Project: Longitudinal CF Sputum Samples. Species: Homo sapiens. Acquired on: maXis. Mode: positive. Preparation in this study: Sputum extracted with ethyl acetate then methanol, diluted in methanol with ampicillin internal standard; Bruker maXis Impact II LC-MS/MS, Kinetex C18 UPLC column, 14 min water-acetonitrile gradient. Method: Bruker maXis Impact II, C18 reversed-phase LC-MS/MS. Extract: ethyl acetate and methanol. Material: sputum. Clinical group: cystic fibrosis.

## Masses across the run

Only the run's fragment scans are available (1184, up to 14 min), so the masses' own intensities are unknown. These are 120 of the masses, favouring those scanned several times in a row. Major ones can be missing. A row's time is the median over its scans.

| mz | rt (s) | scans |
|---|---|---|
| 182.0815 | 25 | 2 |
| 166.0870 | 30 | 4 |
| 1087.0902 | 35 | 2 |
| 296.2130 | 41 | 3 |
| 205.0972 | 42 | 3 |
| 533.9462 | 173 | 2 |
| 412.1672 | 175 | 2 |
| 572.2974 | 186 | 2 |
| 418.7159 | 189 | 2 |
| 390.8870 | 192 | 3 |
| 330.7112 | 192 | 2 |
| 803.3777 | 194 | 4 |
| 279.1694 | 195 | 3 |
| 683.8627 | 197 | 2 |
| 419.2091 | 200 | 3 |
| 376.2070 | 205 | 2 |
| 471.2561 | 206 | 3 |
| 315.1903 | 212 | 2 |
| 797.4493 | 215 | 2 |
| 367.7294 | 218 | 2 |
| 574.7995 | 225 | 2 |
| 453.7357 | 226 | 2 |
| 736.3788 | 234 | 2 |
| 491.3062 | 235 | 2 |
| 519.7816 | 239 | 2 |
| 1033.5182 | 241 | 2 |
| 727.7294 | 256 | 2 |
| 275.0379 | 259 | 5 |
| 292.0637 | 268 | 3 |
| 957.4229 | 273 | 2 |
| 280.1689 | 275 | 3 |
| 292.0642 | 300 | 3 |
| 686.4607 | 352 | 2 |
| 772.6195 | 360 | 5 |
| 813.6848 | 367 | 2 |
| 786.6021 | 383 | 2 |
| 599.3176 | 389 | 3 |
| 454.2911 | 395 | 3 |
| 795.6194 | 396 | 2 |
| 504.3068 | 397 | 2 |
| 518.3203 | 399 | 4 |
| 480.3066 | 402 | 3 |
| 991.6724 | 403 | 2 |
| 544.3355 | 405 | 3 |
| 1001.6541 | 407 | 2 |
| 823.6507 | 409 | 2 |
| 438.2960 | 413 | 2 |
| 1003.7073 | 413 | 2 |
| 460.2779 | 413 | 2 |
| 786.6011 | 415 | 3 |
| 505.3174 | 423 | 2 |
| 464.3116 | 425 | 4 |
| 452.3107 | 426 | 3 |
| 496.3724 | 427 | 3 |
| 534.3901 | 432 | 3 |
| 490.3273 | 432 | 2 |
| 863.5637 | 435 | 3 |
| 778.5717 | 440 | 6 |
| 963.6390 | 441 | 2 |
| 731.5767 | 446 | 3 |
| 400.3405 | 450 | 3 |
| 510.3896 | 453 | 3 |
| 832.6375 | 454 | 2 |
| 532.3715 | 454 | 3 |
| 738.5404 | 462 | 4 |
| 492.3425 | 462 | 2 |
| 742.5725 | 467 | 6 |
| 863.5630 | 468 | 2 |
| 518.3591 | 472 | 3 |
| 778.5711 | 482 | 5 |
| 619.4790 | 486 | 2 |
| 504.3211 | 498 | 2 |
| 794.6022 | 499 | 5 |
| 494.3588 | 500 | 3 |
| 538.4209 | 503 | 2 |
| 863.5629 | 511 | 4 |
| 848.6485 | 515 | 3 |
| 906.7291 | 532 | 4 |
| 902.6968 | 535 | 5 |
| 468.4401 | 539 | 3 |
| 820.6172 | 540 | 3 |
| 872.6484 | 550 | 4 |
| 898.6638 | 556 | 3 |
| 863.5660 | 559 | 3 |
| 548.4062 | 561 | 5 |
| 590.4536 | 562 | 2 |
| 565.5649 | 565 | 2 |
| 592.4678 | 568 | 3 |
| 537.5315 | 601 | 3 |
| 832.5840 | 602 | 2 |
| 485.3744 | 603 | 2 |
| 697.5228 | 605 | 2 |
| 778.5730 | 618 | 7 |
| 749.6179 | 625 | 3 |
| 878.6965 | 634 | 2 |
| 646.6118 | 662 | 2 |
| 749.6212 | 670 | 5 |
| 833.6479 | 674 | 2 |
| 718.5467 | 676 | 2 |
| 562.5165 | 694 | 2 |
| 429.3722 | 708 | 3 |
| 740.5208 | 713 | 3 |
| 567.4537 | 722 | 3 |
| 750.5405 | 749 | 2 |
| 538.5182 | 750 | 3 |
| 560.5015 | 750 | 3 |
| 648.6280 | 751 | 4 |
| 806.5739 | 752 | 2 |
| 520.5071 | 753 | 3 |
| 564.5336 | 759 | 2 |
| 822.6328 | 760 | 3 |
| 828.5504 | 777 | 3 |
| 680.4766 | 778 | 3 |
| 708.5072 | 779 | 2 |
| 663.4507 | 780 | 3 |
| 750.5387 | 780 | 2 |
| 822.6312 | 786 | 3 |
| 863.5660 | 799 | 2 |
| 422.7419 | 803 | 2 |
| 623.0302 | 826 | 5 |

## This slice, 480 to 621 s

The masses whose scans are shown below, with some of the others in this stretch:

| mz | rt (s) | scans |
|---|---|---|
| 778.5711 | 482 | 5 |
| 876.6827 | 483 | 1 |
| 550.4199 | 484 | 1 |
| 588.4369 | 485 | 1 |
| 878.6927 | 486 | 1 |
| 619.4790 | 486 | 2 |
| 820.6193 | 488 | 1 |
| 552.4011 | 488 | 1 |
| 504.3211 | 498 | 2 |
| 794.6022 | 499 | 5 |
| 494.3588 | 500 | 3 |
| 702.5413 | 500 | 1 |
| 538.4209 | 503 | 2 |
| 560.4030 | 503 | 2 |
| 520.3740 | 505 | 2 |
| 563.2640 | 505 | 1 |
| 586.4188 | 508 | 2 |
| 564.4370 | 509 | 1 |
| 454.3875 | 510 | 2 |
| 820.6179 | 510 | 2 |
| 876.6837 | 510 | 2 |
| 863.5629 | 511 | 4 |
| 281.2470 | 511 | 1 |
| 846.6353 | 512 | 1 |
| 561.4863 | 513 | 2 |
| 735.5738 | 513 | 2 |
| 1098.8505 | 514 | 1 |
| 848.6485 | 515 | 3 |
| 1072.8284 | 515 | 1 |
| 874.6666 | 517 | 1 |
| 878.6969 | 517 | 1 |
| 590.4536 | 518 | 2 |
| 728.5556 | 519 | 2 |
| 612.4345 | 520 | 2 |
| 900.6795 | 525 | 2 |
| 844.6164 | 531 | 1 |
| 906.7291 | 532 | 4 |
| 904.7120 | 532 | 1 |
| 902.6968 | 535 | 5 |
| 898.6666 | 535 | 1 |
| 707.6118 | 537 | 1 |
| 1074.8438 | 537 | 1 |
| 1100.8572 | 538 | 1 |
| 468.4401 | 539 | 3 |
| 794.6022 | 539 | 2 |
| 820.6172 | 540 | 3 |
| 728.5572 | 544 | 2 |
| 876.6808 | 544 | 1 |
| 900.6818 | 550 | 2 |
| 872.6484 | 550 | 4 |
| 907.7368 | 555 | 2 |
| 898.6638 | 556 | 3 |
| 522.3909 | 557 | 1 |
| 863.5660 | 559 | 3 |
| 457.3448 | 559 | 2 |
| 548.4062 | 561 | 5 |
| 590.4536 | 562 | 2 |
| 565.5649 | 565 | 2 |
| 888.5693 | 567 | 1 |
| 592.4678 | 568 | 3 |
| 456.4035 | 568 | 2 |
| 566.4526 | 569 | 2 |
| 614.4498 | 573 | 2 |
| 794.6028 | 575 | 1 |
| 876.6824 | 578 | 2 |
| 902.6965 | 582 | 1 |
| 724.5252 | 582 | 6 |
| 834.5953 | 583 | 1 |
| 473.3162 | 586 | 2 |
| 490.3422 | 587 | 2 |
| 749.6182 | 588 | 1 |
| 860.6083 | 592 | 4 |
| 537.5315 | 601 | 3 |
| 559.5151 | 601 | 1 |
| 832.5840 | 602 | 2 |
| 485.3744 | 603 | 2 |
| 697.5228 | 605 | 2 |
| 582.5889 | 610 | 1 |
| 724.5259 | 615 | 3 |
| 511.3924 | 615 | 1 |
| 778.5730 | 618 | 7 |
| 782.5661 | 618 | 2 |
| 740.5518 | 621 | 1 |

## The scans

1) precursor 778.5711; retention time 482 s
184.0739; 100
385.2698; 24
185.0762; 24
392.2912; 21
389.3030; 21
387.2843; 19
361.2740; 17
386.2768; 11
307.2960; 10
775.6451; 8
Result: The ion is C45H81NO7P+. Confidence 0.99.
Annotated peaks: m/z 361.2740 C23H37O3+; m/z 392.2912 C20H43NO4P+

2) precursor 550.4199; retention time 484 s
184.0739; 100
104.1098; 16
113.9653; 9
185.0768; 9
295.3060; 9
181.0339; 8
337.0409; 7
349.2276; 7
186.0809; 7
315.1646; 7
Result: The ion is C29H61NO6P+. Confidence 0.91.
Candidates, with the chance of each: CCCCCCCCCCCCCCCCCCOCC1(COP(=O)([O-])OCC[N+](C)(C)C)CCCO1 as [M+H]+ 0.15; 2-acetyloxydocosyl 2-(trimethylazaniumyl)ethyl phosphate, CCCCCCCCCCCCCCCCCCCCC(COP(=O)([O-])OCC[N+](C)(C)C)OC(C)=O as [M+H]+ 0.04; CCCCCCCCCCCCCCCCCCOCC1(COP(=O)(O)OCC[N+](C)(C)C)CCCO1 as [M]+ 0.03; something else 0.78

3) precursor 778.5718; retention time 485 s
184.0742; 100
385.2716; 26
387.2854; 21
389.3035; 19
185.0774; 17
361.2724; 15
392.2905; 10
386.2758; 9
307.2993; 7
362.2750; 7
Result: The ion is C45H81NO7P+. Confidence 0.96. Class: Glycerophospholipids.
Annotated peaks: m/z 307.2993 C21H39O+; m/z 385.2716 C18H42O6P+

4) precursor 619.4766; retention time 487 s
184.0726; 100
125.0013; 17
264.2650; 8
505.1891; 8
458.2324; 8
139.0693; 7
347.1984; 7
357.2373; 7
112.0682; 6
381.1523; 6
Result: Lipid: SM 28:1;O2 (C33H67N2O6P, [M+H]+).
Annotated peaks: m/z 347.1984 C17H32O5P+

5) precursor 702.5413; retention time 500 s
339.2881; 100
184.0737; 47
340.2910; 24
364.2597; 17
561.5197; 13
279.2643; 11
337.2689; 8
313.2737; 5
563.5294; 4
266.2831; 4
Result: The ion is C39H77NO7P+.

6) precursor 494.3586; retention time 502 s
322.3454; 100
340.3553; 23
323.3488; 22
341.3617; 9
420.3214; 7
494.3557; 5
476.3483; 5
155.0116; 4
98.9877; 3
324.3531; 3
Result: The ion is C25H53NO6P+. This scan alone may not settle the call.

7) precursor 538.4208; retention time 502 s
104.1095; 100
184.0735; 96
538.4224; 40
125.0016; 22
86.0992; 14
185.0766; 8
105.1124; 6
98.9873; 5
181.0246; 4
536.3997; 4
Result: The ion is C28H61NO6P+. This scan alone may not settle the call.

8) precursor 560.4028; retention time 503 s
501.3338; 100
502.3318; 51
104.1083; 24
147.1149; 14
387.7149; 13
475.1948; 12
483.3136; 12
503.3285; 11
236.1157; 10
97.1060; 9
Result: Tentatively the lipid LPC O-20:0 (C28H60NO6P, [M+Na]+).

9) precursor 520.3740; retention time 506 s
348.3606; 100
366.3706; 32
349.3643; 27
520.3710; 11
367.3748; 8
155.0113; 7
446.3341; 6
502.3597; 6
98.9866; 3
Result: Tentative composition C27H55NO6P+. This scan alone may not settle the call.

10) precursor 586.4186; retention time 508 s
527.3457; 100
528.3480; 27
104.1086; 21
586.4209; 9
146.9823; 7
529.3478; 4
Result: Likely the lipid LPC O-22:1 (C30H62NO6P, [M+Na]+). Confidence 0.79.
Annotated peaks: m/z 146.9823 C2H5NaO4P+; m/z 527.3457 C27H53NaO6P+ (loss of C3H9N); m/z 586.4209 C30H62NNaO6P+ (precursor)

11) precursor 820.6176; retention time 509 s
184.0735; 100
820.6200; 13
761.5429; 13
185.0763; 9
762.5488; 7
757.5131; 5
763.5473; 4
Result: Ion C48H87NO7P+, likely [M+H]+ of C48H86NO7P; structure open. This scan alone may not settle the call. Confidence 0.78.
Annotated peaks: m/z 762.5488 C44H77NO7P+ (loss of C4H10); m/z 820.6200 C48H87NO7P+ (precursor)

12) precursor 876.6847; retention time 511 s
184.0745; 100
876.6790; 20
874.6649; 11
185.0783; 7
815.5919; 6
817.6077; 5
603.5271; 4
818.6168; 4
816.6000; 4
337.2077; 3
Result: Ion C52H95NO7P+, likely [M+H]+ of C52H94NO7P; structure open. Confidence 0.83.

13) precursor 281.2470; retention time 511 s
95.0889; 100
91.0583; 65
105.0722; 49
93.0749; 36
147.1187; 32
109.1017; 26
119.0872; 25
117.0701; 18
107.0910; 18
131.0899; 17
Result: The ion is C18H33O2+. This scan alone may not settle the call. Much of the strong signal is not assigned to this ion.

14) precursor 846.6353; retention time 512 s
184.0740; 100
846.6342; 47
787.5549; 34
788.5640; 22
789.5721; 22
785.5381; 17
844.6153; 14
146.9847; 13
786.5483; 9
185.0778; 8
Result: Ion C50H89NO7P+, likely [M+H]+ of C50H88NO7P; structure open. This scan alone may not settle the call. Confidence 0.82.
Annotated peaks: m/z 146.9847 C4H4O4P+; m/z 788.5640 C46H79NO7P+ (loss of C4H10); m/z 789.5721 C46H80NO7P+•; m/z 846.6342 C50H89NO7P+ (precursor)

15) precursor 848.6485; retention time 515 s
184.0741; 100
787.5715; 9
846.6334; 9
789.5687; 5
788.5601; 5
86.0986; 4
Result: [M+H]+ of PC O-42:6, C50H90NO7P (rule-based lipid annotation).

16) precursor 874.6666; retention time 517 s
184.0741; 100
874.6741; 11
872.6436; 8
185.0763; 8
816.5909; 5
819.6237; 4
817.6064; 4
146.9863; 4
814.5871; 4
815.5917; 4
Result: Tentatively the lipid PC O-44:7 (C52H92NO7P, [M+H]+). This scan alone may not settle the call. Confidence 0.69.
Annotated peaks: m/z 816.5909 C48H83NO7P+ (loss of C4H10); m/z 819.6237 C49H88O7P+ (loss of C3H5N); m/z 874.6741 C52H93NO7P+ (precursor)

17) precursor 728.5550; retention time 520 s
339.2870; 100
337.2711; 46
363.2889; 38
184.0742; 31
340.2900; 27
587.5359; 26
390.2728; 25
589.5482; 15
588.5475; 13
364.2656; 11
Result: The ion is C41H79NO7P+. This scan alone may not settle the call.

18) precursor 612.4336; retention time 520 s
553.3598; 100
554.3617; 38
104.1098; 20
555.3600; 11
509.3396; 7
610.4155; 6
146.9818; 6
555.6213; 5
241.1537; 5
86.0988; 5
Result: The ion is C32H64NNaO6P+. Another ion of the same compound would help confirm this.

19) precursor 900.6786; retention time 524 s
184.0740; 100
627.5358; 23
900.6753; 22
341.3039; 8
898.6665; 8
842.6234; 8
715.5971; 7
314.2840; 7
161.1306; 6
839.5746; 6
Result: Tentatively the lipid PC O-46:8 (C54H94NO7P, [M+H]+). Confidence 0.58.
Annotated peaks: m/z 314.2840 C22H36N+; m/z 341.3039 C21H41O3+; m/z 627.5358 C41H71O4+; m/z 900.6753 C54H95NO7P+ (precursor)

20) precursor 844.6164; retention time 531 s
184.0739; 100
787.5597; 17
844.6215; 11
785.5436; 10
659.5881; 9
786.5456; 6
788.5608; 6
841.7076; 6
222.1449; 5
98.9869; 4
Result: Tentatively the lipid PC O-42:8 (C50H86NO7P, [M+H]+). Confidence 0.58.
Annotated peaks: m/z 786.5456 C46H77NO7P+ (loss of C4H10); m/z 844.6215 C50H87NO7P+ (precursor)

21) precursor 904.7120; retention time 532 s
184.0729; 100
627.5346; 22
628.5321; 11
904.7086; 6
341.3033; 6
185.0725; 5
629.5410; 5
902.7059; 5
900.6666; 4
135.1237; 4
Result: Tentatively the lipid PC O-46:6 (C54H98NO7P, [M+H]+). This scan alone may not settle the call. Confidence 0.69.
Annotated peaks: m/z 627.5346 C41H71O4+; m/z 628.5321 C40H70NO4+

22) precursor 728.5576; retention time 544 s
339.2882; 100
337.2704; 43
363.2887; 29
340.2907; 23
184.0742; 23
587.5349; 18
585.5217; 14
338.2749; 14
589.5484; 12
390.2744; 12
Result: The ion is C41H79NO7P+. Confidence 0.98.
Annotated peaks: m/z 339.2882 C21H39O3+; m/z 363.2887 C23H39O3+

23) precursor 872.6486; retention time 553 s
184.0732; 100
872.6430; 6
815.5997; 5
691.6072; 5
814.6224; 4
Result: [M+H]+ of PC O-44:8, C52H90NO7P (rule-based lipid annotation).

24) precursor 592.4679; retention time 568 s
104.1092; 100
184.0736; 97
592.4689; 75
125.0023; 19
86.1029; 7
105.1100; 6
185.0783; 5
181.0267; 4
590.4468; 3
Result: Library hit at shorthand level: LPC O-24:1 | C32H66NO6P | [M+H]+. Belongs to ether lysophosphatidylcholine.

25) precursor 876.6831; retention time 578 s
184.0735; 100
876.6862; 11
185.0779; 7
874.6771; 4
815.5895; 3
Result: [M+H]+ of PC O-44:6, C52H94NO7P (rule-based lipid annotation).

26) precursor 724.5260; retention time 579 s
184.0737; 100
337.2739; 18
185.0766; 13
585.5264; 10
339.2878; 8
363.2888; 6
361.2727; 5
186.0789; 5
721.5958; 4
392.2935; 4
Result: The ion is C41H75NO7P+. Confidence 0.94. Class: Glycerophospholipids.
Annotated peaks: m/z 337.2739 C21H37O3+; m/z 361.2727 C23H37O3+; m/z 363.2888 C23H39O3+; m/z 585.5264 C39H69O3+ (loss of C2H6NO4P)

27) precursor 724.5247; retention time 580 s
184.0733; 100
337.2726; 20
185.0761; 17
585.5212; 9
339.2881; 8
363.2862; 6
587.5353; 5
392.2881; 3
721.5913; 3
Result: The ion is C41H75NO7P+. Confidence 0.94. Class: Glycerophospholipids.
Annotated peaks: m/z 337.2726 C21H37O3+

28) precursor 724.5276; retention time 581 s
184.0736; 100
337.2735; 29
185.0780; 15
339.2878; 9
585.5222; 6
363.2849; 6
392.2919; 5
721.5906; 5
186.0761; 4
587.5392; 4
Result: The ion is C41H75NO7P+. Confidence 0.94. Class: Glycerophospholipids.
Annotated peaks: m/z 337.2735 C21H37O3+; m/z 392.2919 C20H43NO4P+; m/z 585.5222 C39H69O3+ (loss of C2H6NO4P)

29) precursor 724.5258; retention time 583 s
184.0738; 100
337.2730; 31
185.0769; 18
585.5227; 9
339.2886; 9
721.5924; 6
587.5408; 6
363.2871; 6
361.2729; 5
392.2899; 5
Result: The ion is C41H75NO7P+. Confidence 0.94. Class: Glycerophospholipids.
Annotated peaks: m/z 337.2730 C21H37O3+; m/z 339.2886 C21H39O3+; m/z 361.2729 C23H37O3+; m/z 585.5227 C39H69O3+ (loss of C2H6NO4P); m/z 587.5408 C39H71O3+ (loss of C2H4NO4P)

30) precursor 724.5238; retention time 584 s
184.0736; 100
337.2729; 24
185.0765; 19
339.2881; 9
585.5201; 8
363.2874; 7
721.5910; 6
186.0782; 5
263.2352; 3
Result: The ion is C41H75NO7P+. Confidence 0.94. Class: Glycerophospholipids.
Annotated peaks: m/z 337.2729 C21H37O3+

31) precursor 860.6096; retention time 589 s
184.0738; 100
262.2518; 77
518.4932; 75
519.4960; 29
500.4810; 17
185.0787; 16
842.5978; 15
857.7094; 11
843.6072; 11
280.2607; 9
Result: Level 3: PC 42:7 | C50H86NO8P | [M+H]+.
Annotated peaks: m/z 518.4932 C34H64NO2+

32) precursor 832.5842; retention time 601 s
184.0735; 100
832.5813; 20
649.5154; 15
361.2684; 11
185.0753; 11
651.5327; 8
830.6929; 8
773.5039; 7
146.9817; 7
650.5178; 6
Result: Ion C48H83NO8P+, likely [M+H]+ of C48H82NO8P; structure open. Confidence 0.91.

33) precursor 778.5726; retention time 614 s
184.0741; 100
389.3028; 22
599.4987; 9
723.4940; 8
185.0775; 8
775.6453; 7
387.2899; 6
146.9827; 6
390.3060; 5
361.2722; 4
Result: Ion C45H81NO7P+, likely [M+H]+ of C45H80NO7P; structure open. Confidence 0.93. Class: Glycerophospholipids.
Annotated peaks: m/z 387.2899 C25H39O3+

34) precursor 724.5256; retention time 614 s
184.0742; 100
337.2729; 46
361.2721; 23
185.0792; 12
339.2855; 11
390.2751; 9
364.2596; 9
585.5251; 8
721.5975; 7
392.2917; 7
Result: The ion is C41H75NO7P+. Confidence 0.94. Class: Glycerophospholipids.
Annotated peaks: m/z 337.2729 C21H37O3+; m/z 392.2917 C20H43NO4P+; m/z 585.5251 C39H69O3+ (loss of C2H6NO4P)

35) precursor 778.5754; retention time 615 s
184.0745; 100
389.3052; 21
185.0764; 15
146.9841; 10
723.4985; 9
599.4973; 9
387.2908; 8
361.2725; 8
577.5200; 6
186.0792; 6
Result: Ion C45H81NO7P+, likely [M+H]+ of C45H80NO7P; structure open. Confidence 0.93. Class: Glycerophospholipids.
Annotated peaks: m/z 146.9841 C4H4O4P+; m/z 361.2725 C23H37O3+; m/z 387.2908 C25H39O3+; m/z 389.3052 C25H41O3+; m/z 577.5200 C37H69O4+

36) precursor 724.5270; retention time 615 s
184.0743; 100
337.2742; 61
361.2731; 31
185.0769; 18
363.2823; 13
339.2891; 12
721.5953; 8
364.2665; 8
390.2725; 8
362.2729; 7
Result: The ion is C41H75NO7P+. Confidence 0.94. Class: Glycerophospholipids.
Annotated peaks: m/z 337.2742 C21H37O3+; m/z 339.2891 C21H39O3+; m/z 361.2731 C23H37O3+

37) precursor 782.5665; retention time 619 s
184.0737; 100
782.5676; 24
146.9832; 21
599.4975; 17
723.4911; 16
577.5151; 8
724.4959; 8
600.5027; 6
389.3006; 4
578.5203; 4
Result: The ion is C42H82NNaO8P+. Confidence 0.97. Class: Glycerophospholipids.
Annotated peaks: m/z 577.5151 C35H70NaO4+; m/z 723.4911 C39H73NaO8P+ (loss of C3H9N); m/z 782.5676 C42H82NNaO8P+ (precursor)

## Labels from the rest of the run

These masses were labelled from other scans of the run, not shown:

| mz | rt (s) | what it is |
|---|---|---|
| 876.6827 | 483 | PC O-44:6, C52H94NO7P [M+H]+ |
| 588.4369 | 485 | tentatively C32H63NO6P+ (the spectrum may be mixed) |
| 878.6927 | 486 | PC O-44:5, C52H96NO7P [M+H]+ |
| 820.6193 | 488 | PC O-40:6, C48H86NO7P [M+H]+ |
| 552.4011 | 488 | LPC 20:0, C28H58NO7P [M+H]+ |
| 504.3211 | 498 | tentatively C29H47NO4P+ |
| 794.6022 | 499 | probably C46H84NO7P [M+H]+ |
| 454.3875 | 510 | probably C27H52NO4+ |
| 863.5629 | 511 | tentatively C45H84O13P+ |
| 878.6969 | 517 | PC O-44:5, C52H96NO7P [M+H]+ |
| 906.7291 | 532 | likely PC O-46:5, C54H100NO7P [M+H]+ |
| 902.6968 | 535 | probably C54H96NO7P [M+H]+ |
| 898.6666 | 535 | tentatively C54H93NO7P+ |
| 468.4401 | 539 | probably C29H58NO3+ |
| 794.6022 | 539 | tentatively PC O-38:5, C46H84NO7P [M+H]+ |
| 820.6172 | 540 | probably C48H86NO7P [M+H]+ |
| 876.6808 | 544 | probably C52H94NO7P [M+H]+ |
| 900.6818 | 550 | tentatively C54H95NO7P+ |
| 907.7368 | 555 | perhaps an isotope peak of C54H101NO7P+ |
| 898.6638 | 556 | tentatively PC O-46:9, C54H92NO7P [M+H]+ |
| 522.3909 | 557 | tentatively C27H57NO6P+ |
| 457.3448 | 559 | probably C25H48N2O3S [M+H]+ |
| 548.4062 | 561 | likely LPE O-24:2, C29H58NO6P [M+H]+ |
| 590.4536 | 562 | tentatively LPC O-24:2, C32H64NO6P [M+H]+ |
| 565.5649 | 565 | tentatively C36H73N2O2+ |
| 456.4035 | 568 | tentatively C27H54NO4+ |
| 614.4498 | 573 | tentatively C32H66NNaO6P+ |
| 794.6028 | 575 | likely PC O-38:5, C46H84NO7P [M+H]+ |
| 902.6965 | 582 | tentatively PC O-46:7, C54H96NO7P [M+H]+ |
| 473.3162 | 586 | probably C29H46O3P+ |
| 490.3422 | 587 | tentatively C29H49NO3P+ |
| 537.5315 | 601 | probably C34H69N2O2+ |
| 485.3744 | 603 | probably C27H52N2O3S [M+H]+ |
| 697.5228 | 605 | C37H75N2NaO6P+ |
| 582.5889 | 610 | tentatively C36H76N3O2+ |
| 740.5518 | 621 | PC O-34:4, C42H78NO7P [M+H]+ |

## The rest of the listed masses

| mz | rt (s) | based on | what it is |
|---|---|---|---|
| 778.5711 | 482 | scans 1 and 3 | C45H81NO7P+ |
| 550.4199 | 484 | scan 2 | C29H61NO6P+ |
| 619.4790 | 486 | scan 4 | SM 28:1;O2, C33H67N2O6P [M+H]+ |
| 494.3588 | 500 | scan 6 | probably C25H53NO6P+ |
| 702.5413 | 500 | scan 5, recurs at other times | probably C39H77NO7P+ (perhaps background, or a peak's tail) |
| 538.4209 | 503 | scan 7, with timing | probably [M+H]+ of the molecule that gives 560.4030 (tentatively LPC O-20:0) |
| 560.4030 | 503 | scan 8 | tentatively LPC O-20:0, C28H60NO6P [M+Na]+ |
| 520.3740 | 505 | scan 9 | tentatively C27H55NO6P+ |
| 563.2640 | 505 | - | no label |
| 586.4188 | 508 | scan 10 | likely LPC O-22:1, C30H62NO6P [M+Na]+ |
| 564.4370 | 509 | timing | probably [M+H]+ of the molecule that gives 586.4188 (likely LPC O-22:1) |
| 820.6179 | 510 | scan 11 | probably C48H86NO7P [M+H]+ |
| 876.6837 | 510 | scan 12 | probably C52H94NO7P [M+H]+ |
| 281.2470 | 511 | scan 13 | probably C18H33O2+ (the spectrum may be mixed) |
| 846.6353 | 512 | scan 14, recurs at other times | probably C50H88NO7P [M+H]+ (perhaps background, or a peak's tail) |
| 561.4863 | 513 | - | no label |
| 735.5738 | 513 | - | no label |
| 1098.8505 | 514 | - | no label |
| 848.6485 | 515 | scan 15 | PC O-42:6, C50H90NO7P [M+H]+ |
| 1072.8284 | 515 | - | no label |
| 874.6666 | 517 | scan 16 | tentatively PC O-44:7, C52H92NO7P [M+H]+ |
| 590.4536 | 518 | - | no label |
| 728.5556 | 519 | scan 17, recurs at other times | probably C41H79NO7P+ (perhaps background, or a peak's tail) |
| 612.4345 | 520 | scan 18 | probably C32H64NNaO6P+ |
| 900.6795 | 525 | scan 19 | tentatively PC O-46:8, C54H94NO7P [M+H]+ |
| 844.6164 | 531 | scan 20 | tentatively PC O-42:8, C50H86NO7P [M+H]+ |
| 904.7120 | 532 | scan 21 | tentatively PC O-46:6, C54H98NO7P [M+H]+ |
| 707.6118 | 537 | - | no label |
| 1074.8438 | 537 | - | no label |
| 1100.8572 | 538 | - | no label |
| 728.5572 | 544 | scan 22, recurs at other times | C41H79NO7P+ (perhaps background, or a peak's tail) |
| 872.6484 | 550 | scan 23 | PC O-44:8, C52H90NO7P [M+H]+ |
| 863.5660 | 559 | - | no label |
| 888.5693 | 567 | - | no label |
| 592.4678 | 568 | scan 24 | putatively LPC O-24:1, C32H66NO6P [M+H]+ |
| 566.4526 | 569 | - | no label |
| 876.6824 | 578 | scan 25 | PC O-44:6, C52H94NO7P [M+H]+ |
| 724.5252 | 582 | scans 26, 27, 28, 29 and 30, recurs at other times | C41H75NO7P+ (perhaps background, or a peak's tail) |
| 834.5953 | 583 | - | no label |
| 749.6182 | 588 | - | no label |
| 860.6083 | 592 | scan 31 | PC 42:7, C50H86NO8P [M+H]+ |
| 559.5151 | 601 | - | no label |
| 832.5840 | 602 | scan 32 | probably C48H82NO8P [M+H]+ |
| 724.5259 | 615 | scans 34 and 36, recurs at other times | C41H75NO7P+ (perhaps background, or a peak's tail) |
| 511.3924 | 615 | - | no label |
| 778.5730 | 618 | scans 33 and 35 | probably C45H80NO7P [M+H]+ |
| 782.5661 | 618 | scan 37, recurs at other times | C42H82NNaO8P+ (perhaps background, or a peak's tail) |

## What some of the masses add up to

- At 503 s, 2 masses probably come from one molecule, tentatively LPC O-20:0 (C28H60NO6P): 560.4030 [M+Na]+ and 538.4209 [M+H]+.
- At 508 s, 2 masses probably come from one molecule, likely LPC O-22:1 (C30H62NO6P): 586.4188 [M+Na]+ and 564.4370 [M+H]+.